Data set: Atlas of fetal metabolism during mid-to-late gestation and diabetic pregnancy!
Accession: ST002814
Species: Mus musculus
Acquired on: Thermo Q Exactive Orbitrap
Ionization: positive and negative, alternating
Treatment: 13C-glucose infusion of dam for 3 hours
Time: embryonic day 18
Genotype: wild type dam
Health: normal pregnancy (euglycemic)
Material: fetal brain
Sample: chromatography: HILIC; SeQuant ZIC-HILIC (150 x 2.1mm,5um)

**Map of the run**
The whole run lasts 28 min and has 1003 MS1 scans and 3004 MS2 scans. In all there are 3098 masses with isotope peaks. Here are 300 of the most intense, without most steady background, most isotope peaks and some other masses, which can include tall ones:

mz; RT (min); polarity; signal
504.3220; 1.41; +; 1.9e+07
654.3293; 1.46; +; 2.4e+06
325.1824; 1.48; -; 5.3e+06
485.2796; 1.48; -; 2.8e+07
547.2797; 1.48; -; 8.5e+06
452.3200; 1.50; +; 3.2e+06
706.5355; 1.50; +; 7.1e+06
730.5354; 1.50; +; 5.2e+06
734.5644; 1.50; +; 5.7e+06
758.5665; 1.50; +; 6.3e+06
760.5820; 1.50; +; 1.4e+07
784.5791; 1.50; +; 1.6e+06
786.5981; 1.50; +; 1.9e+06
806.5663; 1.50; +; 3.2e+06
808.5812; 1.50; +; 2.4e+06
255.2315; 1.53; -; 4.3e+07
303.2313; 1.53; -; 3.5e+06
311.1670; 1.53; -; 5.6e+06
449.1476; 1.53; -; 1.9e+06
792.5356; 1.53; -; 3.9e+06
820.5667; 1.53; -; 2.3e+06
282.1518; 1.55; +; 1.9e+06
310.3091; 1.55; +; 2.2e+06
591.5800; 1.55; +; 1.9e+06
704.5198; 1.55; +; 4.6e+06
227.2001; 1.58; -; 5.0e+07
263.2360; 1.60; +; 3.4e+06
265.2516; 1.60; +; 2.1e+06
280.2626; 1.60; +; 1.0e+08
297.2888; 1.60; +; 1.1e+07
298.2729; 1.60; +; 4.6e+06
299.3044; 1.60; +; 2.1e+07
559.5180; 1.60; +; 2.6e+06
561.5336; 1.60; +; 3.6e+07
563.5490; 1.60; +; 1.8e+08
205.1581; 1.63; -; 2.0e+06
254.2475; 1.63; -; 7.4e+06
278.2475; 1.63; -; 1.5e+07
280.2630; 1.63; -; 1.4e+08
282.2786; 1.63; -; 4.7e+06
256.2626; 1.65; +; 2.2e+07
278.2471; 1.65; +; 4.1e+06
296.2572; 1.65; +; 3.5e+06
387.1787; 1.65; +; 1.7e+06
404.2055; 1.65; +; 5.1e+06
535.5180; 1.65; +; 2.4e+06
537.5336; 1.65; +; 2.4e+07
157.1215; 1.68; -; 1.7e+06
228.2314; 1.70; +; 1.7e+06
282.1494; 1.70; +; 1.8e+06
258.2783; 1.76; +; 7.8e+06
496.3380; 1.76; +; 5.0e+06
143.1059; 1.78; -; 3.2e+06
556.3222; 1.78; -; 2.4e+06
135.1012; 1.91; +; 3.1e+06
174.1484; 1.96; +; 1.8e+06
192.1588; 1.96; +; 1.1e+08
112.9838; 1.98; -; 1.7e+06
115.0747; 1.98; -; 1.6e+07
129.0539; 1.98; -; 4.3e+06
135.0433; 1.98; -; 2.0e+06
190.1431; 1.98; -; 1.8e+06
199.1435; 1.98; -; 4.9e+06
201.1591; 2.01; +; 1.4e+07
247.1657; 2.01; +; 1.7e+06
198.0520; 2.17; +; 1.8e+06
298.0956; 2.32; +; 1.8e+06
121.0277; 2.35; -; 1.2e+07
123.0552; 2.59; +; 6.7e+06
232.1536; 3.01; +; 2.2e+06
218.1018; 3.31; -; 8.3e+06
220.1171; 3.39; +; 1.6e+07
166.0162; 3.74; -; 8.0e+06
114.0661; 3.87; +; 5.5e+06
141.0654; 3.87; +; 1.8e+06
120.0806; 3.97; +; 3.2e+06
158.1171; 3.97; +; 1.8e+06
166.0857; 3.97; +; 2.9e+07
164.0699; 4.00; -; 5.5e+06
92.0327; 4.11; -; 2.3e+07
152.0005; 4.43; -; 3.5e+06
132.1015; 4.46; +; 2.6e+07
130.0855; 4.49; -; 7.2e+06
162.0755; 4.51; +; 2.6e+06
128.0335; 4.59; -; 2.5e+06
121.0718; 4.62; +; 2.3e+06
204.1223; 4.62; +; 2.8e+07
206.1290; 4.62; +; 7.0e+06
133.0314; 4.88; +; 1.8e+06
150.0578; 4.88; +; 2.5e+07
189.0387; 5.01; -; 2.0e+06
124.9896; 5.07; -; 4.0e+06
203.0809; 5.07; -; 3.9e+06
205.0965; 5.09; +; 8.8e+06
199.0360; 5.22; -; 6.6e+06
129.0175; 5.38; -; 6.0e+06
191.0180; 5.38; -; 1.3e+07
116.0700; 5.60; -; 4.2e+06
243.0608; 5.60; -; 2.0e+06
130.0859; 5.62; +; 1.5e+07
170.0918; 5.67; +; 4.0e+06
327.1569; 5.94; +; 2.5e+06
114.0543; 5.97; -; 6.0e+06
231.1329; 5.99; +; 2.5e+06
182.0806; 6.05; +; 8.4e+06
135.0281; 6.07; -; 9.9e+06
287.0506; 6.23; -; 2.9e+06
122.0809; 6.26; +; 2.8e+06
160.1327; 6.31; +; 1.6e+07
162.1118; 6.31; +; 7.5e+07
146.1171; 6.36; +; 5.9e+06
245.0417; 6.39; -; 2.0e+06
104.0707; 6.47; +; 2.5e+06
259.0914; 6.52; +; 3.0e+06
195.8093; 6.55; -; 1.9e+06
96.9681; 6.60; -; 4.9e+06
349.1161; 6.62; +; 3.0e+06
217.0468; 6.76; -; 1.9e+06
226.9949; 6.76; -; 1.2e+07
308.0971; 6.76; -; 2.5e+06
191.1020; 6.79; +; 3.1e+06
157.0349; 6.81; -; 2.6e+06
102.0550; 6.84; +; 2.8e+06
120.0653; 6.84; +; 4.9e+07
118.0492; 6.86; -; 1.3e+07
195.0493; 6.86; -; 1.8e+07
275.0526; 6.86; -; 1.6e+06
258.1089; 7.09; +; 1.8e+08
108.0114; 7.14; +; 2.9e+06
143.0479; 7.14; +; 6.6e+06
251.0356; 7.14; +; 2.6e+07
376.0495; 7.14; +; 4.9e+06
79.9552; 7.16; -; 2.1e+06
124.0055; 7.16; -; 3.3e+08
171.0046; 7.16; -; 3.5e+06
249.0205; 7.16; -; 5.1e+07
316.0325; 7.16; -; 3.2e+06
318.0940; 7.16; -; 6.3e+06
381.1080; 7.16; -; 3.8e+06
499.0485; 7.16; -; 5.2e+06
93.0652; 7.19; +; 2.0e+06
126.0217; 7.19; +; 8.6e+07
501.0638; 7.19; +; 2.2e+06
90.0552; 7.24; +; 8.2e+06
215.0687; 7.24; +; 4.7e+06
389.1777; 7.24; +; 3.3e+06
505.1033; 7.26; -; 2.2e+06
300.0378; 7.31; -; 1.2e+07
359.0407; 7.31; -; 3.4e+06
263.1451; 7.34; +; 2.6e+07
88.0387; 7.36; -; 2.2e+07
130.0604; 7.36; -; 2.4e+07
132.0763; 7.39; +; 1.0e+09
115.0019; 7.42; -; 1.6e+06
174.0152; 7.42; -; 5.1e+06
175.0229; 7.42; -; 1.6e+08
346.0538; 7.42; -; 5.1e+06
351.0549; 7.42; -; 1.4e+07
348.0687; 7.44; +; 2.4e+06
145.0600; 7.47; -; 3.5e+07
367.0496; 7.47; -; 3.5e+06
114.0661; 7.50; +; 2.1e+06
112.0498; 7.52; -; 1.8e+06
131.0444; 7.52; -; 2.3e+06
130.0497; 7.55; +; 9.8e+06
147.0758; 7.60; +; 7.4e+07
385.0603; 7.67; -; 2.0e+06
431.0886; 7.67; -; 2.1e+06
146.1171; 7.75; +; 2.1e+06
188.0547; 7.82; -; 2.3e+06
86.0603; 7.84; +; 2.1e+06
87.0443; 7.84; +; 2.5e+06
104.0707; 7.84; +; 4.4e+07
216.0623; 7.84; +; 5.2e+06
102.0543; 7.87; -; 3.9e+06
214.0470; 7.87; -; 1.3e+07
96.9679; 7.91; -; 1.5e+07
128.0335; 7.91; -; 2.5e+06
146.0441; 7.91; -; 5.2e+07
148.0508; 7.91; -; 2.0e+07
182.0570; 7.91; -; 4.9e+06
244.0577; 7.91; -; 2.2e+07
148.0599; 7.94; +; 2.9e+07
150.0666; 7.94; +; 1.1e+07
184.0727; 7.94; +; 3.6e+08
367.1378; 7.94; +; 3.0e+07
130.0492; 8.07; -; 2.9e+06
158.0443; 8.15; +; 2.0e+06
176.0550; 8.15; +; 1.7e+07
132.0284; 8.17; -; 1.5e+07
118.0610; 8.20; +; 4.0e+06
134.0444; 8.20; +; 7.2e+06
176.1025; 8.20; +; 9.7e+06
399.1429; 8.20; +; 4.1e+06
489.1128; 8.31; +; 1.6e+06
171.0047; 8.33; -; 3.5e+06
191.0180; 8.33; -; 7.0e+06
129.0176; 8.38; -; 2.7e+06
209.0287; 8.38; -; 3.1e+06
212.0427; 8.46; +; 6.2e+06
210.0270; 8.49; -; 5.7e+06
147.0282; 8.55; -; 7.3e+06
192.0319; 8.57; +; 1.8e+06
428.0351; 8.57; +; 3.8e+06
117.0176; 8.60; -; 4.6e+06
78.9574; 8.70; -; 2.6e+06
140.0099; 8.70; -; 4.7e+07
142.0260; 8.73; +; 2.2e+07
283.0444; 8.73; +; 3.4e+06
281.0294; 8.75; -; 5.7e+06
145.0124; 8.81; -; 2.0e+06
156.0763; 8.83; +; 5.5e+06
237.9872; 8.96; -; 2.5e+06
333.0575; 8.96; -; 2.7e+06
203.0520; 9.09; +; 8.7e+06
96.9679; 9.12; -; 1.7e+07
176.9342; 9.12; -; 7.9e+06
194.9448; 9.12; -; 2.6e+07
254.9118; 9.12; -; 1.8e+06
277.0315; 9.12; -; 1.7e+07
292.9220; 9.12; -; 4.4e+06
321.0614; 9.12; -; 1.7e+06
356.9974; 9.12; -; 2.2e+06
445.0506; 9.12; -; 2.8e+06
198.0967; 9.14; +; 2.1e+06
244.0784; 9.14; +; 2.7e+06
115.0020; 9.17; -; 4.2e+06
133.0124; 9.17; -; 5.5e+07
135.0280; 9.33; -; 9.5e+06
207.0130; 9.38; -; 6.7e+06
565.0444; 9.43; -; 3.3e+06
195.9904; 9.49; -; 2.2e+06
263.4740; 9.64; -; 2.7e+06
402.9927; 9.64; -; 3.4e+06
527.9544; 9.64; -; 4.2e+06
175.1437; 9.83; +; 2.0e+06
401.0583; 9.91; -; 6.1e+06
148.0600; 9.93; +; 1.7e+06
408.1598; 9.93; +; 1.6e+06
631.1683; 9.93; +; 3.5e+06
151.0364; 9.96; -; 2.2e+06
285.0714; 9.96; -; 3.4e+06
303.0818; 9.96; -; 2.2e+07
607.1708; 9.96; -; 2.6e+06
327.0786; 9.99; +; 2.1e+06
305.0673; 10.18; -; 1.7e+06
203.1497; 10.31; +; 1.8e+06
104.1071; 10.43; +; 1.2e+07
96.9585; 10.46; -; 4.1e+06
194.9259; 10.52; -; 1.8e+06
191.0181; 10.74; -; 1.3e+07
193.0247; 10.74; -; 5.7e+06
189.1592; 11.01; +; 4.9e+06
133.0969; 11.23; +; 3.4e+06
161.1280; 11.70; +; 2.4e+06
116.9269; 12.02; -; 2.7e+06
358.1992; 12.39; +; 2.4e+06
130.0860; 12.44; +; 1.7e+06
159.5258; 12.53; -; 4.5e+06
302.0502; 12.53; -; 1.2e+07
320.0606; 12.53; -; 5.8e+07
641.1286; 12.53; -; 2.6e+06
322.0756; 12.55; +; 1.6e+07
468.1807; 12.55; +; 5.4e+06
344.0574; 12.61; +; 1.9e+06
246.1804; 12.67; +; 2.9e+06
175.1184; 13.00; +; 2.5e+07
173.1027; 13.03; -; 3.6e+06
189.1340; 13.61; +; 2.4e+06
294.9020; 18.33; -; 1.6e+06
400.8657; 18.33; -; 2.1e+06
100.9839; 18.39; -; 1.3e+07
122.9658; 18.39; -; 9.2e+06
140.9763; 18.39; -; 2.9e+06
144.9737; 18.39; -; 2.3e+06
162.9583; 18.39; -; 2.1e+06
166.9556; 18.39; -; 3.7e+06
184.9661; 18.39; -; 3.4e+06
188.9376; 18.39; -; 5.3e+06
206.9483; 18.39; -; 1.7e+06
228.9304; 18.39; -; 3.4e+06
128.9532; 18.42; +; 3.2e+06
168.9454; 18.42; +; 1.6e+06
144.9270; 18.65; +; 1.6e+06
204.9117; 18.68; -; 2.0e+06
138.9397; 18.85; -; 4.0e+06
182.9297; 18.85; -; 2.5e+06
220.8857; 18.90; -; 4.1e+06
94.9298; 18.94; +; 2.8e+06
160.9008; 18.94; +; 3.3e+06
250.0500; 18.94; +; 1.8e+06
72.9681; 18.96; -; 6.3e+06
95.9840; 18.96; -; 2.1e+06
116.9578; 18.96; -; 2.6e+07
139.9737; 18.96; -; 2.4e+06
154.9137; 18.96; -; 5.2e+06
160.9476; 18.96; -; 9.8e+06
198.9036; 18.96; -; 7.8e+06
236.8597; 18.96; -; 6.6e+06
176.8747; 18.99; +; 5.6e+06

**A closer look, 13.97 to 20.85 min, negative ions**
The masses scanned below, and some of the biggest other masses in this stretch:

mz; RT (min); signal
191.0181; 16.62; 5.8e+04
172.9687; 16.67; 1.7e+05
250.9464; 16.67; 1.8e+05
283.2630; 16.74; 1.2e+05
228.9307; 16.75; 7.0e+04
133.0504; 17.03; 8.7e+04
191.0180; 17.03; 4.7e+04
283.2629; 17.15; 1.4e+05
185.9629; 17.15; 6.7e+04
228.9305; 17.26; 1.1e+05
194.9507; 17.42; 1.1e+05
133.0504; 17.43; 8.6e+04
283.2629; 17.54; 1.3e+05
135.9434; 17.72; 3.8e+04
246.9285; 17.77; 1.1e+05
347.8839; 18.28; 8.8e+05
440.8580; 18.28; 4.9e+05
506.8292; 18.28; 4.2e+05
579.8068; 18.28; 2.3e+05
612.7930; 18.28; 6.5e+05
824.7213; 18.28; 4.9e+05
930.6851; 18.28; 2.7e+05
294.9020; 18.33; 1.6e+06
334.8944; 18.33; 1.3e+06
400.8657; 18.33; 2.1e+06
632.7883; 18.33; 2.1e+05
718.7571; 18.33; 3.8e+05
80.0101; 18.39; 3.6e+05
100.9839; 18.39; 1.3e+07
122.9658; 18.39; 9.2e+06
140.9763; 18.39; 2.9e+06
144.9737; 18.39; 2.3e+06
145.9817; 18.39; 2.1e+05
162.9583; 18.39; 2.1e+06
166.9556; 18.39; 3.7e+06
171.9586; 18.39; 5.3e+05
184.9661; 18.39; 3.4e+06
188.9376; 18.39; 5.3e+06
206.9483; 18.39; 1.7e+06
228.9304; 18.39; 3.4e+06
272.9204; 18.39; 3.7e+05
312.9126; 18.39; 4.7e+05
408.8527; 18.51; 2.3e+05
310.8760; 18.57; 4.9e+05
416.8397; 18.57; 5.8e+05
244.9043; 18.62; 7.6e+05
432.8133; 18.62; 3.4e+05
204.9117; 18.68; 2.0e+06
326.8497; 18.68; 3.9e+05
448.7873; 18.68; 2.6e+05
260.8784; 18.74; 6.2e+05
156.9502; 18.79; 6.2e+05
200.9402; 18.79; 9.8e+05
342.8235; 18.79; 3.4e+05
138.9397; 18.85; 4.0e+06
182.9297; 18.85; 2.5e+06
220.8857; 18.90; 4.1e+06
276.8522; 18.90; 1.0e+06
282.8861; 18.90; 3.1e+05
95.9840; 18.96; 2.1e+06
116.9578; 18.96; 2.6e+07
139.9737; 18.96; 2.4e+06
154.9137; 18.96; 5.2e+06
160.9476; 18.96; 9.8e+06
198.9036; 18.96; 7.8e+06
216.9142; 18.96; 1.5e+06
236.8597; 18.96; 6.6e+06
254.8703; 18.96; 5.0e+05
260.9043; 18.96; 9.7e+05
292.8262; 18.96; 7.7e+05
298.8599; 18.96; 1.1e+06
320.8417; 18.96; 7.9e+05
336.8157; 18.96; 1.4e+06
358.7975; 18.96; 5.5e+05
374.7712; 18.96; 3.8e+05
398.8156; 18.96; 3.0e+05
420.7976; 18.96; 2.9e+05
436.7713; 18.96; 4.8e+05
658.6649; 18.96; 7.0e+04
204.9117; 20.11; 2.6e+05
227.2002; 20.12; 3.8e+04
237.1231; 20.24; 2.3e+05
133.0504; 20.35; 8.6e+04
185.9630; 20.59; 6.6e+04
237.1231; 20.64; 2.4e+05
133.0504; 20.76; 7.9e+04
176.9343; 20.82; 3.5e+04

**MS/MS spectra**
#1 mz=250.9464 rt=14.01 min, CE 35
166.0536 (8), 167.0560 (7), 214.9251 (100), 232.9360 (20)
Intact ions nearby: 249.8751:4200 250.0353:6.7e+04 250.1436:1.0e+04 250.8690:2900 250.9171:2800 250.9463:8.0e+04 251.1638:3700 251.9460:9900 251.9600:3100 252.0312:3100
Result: Likely inorganic or metal-containing ion. Estimated probability 0.80.

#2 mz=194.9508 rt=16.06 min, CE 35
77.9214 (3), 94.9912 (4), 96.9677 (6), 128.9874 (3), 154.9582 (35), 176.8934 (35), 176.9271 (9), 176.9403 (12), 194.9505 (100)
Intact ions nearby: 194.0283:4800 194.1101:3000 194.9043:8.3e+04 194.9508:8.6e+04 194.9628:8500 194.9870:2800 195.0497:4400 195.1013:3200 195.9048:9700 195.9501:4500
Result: Likely inorganic or metal-containing ion. Estimated probability 0.80. The spectrum may be mixed.

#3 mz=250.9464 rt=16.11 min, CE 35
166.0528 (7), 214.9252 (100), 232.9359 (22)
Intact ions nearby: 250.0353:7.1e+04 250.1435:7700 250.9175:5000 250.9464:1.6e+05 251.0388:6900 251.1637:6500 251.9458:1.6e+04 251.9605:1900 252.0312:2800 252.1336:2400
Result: Likely inorganic or metal-containing ion. Estimated probability 0.80.

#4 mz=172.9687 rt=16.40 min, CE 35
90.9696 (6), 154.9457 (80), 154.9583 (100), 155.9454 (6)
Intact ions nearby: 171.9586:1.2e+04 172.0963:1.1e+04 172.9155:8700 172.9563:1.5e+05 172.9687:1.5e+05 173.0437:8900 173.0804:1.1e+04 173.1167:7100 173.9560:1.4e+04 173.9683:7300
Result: Likely inorganic or metal-containing ion. Estimated probability 0.80. The spectrum may be mixed.

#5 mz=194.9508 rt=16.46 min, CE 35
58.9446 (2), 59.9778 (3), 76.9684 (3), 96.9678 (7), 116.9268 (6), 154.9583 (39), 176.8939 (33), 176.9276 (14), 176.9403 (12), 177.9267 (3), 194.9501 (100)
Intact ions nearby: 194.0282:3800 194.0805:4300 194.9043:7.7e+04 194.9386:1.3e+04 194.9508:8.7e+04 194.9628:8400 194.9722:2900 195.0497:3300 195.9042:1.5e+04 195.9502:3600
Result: Likely inorganic or metal-containing ion. Estimated probability 0.80. The spectrum may be mixed.

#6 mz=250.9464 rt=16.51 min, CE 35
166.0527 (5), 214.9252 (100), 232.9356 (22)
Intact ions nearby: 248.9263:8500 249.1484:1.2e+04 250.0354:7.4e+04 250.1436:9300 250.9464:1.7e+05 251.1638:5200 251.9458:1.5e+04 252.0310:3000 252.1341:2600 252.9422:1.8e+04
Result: Likely inorganic or metal-containing ion. Estimated probability 0.80.

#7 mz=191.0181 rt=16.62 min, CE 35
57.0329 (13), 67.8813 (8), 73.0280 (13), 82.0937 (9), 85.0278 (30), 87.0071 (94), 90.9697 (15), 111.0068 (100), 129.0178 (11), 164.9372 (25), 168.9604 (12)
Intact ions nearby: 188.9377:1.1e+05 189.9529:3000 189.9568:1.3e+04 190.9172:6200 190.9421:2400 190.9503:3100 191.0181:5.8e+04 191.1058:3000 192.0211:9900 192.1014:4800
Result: Best ion formula, uncertain: C6H7O7-. The call may need more than this one scan. Much of the strong signal is not assigned to this ion.

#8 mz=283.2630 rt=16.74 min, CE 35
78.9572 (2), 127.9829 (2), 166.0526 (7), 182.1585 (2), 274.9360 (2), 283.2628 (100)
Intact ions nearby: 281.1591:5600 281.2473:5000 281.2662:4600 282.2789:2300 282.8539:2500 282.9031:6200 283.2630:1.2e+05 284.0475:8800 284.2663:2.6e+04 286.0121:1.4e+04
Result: Best ion formula, uncertain: C18H35O2-.

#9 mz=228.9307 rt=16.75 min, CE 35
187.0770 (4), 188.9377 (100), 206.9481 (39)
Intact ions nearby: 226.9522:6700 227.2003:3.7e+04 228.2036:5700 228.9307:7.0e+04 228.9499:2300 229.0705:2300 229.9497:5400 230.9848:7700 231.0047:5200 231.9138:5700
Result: Likely inorganic or metal-containing ion. Estimated probability 0.65.

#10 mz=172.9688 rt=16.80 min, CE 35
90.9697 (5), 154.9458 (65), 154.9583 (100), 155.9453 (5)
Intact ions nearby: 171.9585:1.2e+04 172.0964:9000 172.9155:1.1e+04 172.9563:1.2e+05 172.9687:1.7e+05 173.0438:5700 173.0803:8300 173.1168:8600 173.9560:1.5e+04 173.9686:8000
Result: Likely inorganic or metal-containing ion. Estimated probability 0.80. The spectrum may be mixed.

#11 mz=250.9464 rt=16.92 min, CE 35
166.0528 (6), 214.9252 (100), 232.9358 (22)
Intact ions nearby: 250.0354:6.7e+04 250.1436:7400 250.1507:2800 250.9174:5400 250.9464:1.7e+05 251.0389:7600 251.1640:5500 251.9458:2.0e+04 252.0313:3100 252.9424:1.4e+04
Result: Likely inorganic or metal-containing ion. Estimated probability 0.80.

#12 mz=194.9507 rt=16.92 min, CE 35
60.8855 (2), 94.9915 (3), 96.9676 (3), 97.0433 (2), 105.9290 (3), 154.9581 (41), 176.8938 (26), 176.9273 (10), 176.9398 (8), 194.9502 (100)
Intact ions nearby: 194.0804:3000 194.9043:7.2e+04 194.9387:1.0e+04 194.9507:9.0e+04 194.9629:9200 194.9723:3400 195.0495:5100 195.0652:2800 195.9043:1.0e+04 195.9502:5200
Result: Likely inorganic or metal-containing ion. Estimated probability 0.80. The spectrum may be mixed.

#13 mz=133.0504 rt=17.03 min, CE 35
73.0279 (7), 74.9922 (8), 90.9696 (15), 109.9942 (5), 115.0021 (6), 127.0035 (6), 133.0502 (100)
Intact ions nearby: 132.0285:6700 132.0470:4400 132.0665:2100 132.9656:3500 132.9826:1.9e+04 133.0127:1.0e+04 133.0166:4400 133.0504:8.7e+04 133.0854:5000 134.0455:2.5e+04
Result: Best ion formula, uncertain: C5H9O4-. A better scan would help confirm this.

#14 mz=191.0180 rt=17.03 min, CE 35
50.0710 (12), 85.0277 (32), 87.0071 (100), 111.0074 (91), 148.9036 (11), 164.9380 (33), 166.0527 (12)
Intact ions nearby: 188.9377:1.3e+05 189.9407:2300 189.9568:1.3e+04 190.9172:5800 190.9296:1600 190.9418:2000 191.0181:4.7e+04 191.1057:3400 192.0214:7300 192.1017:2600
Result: Ion formula C6H7O7-; adduct and structure open. A better scan would help confirm this. Much of the strong signal is not assigned to this ion.

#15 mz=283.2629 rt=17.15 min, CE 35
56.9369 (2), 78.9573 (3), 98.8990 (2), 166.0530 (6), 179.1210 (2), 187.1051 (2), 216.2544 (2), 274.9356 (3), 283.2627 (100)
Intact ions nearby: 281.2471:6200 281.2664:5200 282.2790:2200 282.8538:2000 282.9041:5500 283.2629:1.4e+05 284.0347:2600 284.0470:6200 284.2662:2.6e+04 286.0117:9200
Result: Best ion formula, uncertain: C18H35O2-.

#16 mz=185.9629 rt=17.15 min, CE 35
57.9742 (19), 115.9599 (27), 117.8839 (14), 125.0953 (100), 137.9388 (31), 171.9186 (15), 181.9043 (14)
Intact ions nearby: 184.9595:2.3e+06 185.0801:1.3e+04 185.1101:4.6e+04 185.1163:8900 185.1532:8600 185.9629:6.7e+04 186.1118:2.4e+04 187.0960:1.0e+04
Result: Likely inorganic or metal-containing ion. Estimated probability 0.80.

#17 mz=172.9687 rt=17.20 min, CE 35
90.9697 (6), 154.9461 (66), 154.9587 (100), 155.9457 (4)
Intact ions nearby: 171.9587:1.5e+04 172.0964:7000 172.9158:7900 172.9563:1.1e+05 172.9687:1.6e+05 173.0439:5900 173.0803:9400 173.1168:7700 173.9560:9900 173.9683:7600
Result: Likely inorganic or metal-containing ion. Estimated probability 0.80. The spectrum may be mixed.

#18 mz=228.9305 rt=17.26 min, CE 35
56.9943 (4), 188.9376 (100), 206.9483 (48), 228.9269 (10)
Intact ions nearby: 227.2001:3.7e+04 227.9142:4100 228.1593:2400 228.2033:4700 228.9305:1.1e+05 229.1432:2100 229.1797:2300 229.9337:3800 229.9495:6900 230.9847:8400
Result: Likely inorganic or metal-containing ion. Estimated probability 0.80.

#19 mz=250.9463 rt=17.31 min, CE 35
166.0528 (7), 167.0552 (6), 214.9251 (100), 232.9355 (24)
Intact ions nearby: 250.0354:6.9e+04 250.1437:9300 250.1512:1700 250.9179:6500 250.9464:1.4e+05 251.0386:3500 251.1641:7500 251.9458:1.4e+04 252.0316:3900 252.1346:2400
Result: Likely inorganic or metal-containing ion. Estimated probability 0.80.

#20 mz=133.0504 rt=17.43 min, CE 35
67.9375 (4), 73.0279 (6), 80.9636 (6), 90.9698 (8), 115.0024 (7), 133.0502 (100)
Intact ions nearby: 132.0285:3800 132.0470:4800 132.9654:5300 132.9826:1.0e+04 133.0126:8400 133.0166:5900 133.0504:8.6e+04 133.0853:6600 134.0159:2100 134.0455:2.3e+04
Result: Ion formula C5H9O4-; adduct and structure open. A better scan would help confirm this.

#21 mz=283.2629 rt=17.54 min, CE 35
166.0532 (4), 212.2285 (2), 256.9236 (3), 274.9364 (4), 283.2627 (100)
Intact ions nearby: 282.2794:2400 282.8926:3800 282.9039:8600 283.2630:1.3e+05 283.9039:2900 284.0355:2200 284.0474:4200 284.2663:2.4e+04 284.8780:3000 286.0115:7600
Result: Ion formula C18H35O2-; adduct and structure open.

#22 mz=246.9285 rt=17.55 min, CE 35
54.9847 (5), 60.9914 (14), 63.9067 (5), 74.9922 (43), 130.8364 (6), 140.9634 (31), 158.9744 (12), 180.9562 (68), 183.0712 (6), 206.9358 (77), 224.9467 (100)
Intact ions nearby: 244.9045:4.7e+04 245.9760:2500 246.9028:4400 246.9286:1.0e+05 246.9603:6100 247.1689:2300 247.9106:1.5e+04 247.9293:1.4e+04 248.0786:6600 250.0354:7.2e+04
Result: Likely inorganic or metal-containing ion. Estimated probability 0.80.

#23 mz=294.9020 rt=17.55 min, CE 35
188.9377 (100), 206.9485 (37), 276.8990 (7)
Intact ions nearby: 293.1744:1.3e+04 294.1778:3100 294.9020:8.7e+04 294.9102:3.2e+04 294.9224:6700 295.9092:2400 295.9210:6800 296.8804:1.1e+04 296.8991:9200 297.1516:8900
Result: Likely inorganic or metal-containing ion. Estimated probability 0.80.

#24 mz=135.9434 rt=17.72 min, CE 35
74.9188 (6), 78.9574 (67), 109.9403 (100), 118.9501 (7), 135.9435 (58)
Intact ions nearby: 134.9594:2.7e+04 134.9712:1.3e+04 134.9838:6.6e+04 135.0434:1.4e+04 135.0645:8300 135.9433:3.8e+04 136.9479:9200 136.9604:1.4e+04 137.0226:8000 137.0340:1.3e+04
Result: Likely inorganic or metal-containing ion. Estimated probability 0.80.

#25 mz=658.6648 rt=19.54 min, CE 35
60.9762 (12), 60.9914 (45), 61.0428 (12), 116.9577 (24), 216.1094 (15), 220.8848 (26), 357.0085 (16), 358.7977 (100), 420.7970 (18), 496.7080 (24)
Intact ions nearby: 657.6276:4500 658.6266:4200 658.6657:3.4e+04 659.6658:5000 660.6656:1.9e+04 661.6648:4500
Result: Likely inorganic or metal-containing ion. Estimated probability 0.80.

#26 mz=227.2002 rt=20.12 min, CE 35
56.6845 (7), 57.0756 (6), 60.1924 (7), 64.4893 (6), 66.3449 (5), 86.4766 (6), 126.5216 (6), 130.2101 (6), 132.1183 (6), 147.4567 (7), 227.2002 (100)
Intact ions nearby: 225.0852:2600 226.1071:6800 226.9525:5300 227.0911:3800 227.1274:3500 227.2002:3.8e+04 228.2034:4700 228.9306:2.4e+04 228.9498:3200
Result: Best ion formula, uncertain: C14H27O2-. A better scan would help confirm this.

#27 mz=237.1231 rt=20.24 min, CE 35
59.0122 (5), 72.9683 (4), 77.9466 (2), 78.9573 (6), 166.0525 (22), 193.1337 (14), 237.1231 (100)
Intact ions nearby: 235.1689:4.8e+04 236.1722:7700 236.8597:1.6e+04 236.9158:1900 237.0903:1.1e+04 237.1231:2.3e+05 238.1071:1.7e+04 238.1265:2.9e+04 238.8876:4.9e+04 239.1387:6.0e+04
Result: Best ion formula, uncertain: C12H17N2O3-. A better scan would help confirm this.

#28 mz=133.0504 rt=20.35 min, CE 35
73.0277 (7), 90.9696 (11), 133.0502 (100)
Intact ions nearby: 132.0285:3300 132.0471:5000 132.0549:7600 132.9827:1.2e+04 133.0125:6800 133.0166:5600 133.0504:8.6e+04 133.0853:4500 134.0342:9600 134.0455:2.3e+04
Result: Best ion formula, uncertain: C5H9O4-. A better scan would help confirm this.

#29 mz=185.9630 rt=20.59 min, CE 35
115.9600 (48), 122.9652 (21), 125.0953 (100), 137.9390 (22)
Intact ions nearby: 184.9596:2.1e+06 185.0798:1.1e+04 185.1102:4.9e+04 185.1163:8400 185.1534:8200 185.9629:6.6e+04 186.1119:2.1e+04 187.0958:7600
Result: Likely inorganic or metal-containing ion. A better scan would help confirm this. Estimated probability 0.78.

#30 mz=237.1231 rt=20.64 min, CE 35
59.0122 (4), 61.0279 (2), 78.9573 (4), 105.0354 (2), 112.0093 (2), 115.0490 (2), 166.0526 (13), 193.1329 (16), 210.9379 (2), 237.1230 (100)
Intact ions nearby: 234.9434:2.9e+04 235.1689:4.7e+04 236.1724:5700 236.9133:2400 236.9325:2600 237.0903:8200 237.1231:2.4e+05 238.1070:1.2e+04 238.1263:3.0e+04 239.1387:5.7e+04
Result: Best ion formula, uncertain: C12H17N2O3-. A better scan would help confirm this.

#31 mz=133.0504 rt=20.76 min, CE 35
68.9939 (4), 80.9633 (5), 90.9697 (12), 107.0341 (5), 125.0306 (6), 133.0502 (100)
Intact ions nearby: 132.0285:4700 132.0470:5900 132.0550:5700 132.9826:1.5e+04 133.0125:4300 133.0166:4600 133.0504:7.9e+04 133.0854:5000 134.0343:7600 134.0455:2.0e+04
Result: Best ion formula, uncertain: C5H9O4-.

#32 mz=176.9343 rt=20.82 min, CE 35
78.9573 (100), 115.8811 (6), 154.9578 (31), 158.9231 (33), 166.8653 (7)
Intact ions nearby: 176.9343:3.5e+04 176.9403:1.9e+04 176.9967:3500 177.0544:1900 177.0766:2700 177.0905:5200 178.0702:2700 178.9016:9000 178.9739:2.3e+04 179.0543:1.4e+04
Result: Likely inorganic or metal-containing ion. Estimated probability 0.80.

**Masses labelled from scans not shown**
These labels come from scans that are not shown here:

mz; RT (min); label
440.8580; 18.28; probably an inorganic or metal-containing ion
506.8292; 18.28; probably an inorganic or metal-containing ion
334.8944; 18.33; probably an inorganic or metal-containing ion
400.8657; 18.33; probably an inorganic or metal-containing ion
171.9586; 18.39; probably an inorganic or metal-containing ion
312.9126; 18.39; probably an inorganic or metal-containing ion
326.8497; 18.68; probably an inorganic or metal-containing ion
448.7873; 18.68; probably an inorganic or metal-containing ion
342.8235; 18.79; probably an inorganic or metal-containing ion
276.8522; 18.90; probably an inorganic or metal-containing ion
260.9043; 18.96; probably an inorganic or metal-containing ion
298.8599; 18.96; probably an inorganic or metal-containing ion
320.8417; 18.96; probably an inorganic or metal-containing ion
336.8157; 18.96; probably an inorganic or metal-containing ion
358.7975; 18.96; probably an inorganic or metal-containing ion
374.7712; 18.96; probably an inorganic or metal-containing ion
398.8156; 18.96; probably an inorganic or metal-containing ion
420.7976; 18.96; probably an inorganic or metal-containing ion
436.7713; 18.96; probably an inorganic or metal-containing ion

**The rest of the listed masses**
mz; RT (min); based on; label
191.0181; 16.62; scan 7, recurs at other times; tentatively C6H7O7- (the spectrum may be mixed) (perhaps background, or a peak's tail)
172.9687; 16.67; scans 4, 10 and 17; probably an inorganic or metal-containing ion
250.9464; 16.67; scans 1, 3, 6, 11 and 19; probably an inorganic or metal-containing ion
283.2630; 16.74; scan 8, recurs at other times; tentatively C18H35O2- (perhaps background, or a peak's tail)
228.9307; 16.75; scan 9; probably an inorganic or metal-containing ion
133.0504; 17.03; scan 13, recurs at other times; tentatively C5H9O4- (perhaps background, or a peak's tail)
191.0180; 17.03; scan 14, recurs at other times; probably C6H7O7- (the spectrum may be mixed) (perhaps background, or a peak's tail)
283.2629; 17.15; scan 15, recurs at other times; tentatively C18H35O2- (perhaps background, or a peak's tail)
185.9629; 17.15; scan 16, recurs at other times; probably an inorganic or metal-containing ion (perhaps background, or a peak's tail)
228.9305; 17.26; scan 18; probably an inorganic or metal-containing ion
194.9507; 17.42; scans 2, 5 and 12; probably an inorganic or metal-containing ion
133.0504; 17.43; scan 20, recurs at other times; probably C5H9O4- (perhaps background, or a peak's tail)
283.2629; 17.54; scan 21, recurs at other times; probably C18H35O2- (perhaps background, or a peak's tail)
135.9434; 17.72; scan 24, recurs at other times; probably an inorganic or metal-containing ion (perhaps background, or a peak's tail)
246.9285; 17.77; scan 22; probably an inorganic or metal-containing ion
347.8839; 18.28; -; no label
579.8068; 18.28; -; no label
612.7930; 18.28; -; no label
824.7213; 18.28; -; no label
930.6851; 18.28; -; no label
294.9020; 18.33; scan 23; probably an inorganic or metal-containing ion
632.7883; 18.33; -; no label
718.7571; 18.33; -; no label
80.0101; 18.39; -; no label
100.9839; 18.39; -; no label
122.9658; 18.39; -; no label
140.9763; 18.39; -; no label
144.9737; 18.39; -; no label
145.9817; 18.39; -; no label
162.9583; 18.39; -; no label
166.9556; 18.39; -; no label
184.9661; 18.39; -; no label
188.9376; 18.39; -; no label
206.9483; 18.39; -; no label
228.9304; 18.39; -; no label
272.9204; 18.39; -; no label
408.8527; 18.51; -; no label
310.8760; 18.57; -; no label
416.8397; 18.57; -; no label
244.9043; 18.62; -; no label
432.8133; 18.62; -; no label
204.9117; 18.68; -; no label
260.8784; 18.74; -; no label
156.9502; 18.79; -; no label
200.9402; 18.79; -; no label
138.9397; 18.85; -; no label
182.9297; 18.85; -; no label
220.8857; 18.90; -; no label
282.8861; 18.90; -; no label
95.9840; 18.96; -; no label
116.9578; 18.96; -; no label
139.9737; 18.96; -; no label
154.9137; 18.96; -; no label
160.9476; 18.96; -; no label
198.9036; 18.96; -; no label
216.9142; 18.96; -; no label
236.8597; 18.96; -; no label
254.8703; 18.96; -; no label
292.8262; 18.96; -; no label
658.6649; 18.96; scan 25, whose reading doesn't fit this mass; no label
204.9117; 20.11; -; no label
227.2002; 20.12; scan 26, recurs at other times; tentatively C14H27O2- (perhaps background, or a peak's tail)
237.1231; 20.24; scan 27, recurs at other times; tentatively C12H17N2O3- (perhaps background, or a peak's tail)
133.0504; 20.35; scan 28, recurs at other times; tentatively C5H9O4- (perhaps background, or a peak's tail)
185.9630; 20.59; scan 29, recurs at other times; probably an inorganic or metal-containing ion (perhaps background, or a peak's tail)
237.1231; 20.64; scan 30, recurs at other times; tentatively C12H17N2O3- (perhaps background, or a peak's tail)
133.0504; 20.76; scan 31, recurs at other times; tentatively C5H9O4- (perhaps background, or a peak's tail)
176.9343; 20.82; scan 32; probably an inorganic or metal-containing ion